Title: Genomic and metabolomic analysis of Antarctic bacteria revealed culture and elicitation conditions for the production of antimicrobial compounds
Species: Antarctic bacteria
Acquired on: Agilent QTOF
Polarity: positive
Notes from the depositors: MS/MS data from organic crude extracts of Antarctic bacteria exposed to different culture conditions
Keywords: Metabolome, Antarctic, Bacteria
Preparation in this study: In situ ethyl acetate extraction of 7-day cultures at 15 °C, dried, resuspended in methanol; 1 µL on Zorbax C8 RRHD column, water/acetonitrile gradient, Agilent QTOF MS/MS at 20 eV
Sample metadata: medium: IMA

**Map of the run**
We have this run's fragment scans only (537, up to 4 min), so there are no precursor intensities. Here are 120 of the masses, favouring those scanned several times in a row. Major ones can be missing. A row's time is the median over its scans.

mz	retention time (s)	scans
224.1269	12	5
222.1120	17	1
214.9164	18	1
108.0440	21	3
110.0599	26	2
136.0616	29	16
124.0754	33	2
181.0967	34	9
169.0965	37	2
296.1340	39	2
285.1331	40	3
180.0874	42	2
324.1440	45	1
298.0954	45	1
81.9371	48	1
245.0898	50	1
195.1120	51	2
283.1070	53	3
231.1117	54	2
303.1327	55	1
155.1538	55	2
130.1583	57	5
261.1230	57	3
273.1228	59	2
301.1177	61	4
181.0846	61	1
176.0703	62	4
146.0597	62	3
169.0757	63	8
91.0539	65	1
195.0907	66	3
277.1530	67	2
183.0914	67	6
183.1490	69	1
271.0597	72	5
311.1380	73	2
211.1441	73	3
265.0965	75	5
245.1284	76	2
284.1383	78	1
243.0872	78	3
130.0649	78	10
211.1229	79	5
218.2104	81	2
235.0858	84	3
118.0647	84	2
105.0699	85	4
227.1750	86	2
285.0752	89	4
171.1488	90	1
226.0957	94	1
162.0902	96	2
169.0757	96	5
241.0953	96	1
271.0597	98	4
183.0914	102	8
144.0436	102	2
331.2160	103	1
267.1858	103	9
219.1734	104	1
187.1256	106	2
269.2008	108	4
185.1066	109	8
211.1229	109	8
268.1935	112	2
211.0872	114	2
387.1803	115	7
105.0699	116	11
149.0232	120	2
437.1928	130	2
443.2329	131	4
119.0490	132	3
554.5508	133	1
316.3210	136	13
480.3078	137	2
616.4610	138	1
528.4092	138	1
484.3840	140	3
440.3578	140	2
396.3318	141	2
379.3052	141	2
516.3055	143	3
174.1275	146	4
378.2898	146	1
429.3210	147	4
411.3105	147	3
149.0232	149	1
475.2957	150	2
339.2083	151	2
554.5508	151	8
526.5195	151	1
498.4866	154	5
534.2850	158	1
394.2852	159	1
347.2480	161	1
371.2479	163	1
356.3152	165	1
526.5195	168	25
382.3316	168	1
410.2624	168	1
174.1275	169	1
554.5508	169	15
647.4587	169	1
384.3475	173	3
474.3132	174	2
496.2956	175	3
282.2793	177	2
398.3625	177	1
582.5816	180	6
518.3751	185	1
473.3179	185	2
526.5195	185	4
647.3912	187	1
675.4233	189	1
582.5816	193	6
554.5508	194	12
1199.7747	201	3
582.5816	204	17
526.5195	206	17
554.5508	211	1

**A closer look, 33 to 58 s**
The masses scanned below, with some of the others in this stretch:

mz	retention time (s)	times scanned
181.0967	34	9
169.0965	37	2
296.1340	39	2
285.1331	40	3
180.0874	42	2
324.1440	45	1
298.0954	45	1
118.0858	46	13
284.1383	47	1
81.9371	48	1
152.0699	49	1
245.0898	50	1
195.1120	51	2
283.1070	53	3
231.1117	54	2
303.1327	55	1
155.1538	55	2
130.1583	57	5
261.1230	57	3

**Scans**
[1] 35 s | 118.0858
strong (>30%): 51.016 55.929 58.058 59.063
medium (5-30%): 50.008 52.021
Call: The ion is C5H12NO2+. This scan alone may not settle the call. Some main peaks are unassigned, so the spectrum may be mixed.

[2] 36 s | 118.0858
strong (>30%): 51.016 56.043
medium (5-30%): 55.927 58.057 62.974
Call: The ion is C5H12NO2+. Some main peaks are unassigned, so the spectrum may be mixed.

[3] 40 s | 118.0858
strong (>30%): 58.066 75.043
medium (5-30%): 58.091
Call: The ion is C5H12NO2+. This scan alone may not settle the call.
Annotated peaks:
  75.043 C3H7O2+ (loss of C2H5N)
  58.066 C3H8N+ (loss of C2H4O2)

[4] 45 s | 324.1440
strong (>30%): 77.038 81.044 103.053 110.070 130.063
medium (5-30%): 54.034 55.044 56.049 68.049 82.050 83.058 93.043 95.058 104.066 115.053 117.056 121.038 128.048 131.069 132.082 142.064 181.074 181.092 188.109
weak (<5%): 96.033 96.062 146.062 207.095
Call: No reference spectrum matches. No formula scored well. By mass alone: 56.049 C3H6N+, 54.034 C3H4N+.

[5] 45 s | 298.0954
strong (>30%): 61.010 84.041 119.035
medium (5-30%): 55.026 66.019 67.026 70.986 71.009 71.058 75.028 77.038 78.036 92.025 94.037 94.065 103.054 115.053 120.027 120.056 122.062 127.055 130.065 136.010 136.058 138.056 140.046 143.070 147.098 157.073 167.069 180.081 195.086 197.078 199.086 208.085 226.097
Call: Tentatively 5'-methylthioadenosine, CSCC1OC(n2cnc3c(N)ncnc32)C(O)C1O (C11H15N5O3S, [M+H]+).
Chance of each structure for C11H15N5O3S [M+H]+:
  0.56 5'-methylthioadenosine, CSCC1OC(n2cnc3c(N)ncnc32)C(O)C1O
  0.07 CSC1C(O)C(CO)OC1n1cnc2c(N)ncnc21
  0.05 CC1(n2cnc3c(N)ncnc32)OC(CO)C(O)C1S
  0.04 CSCC1OC(n2cnc3ncnc(N)c32)C(O)C1O
  0.28 none of these
Annotated peaks:
  195.086 C8H11N4O2+
  143.070 C7H11O3+
  138.056 C7H8NO2+
  130.065 C9H8N+
  120.056 C6H6N3+
  119.035 C5H3N4+
  103.054 C8H7+
  94.065 C6H8N+
  92.025 C4H2N3+
  78.036 C2H8NS+
  77.038 C6H5+
  61.010 C2H5S+

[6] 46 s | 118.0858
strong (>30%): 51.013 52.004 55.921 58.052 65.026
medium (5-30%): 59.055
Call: Best ion formula, uncertain: C5H12NO2+. This scan alone may not settle the call. Some main peaks are unassigned, so the spectrum may be mixed.

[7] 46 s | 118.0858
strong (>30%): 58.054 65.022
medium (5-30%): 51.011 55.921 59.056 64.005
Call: The ion is C5H12NO2+. This scan alone may not settle the call. Some main peaks are unassigned, so the spectrum may be mixed.

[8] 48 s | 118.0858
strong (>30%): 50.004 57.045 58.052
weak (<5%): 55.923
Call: Best ion formula, uncertain: C5H12NO2+. Some main peaks are unassigned, so the spectrum may be mixed.

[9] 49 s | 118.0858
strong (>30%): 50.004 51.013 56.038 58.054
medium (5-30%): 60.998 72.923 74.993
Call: The ion is C5H12NO2+. This scan alone may not settle the call. Some main peaks are unassigned, so the spectrum may be mixed.

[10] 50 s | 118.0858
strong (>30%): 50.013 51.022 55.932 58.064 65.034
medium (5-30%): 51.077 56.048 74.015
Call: The ion is C5H12NO2+. This scan alone may not settle the call. Some main peaks are unassigned, so the spectrum may be mixed.

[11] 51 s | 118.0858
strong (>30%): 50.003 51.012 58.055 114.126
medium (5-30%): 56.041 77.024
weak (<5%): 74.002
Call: The ion is C5H12NO2+. This scan alone may not settle the call. Some main peaks are unassigned, so the spectrum may be mixed.

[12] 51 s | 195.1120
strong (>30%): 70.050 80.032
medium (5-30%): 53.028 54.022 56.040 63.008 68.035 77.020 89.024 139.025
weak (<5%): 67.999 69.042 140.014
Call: Best ion formula, uncertain: C10H15N2O2+. This scan alone may not settle the call. Some main peaks are unassigned, so the spectrum may be mixed.

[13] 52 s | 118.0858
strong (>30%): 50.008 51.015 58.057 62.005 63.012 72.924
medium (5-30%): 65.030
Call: The ion is C5H12NO2+. This scan alone may not settle the call. Some main peaks are unassigned, so the spectrum may be mixed.

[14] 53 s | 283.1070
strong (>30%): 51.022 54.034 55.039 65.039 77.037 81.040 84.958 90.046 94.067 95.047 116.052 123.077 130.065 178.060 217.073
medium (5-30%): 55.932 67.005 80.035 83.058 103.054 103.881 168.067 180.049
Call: Best ion formula, uncertain: C16H15N2O3+. This scan alone may not settle the call.

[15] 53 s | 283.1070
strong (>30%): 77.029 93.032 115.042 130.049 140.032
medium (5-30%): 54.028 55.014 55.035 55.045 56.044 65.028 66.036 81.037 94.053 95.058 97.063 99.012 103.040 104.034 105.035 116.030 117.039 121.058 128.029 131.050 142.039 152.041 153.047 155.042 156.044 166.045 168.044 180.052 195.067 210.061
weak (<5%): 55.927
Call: Best ion formula, uncertain: C16H15N2O3+. This scan alone may not settle the call. Some main peaks are unassigned, so the spectrum may be mixed.

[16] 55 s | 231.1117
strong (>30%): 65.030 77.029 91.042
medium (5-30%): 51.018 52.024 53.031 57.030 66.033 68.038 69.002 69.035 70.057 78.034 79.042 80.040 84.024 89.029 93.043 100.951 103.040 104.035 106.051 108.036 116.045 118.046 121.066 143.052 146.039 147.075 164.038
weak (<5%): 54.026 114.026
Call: Best ion formula, uncertain: C13H15N2O2+. Some main peaks are unassigned, so the spectrum may be mixed.

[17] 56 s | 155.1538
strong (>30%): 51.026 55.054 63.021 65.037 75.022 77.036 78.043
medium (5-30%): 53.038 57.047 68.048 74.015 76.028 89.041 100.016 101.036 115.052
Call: Best ion formula, uncertain: C9H19N2+.

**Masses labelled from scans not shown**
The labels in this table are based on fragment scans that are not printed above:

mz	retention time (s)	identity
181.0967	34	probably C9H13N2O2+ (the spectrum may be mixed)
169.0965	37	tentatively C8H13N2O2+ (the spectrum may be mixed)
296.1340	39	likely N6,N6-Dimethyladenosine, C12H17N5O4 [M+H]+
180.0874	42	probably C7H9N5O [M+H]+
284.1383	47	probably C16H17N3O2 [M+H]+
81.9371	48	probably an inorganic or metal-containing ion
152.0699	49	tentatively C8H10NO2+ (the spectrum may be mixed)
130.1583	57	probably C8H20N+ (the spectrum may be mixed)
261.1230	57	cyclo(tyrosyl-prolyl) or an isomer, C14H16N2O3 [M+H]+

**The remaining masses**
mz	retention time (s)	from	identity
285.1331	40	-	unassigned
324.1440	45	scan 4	unassigned
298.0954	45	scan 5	tentatively 5'-methylthioadenosine, C11H15N5O3S [M+H]+
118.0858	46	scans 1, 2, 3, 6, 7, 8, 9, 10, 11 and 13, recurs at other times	probably C5H12NO2+ (the spectrum may be mixed) (perhaps background, or a peak's tail)
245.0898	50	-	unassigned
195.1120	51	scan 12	tentatively C10H15N2O2+ (the spectrum may be mixed)
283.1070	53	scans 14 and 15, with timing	tentatively C16H15N2O3+, though it may just be [M+Na]+ of the molecule that gives 261.1230 (cyclo(tyrosyl-prolyl) or an isomer)
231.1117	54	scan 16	tentatively C13H15N2O2+ (the spectrum may be mixed)
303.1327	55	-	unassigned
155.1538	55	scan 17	tentatively C9H19N2+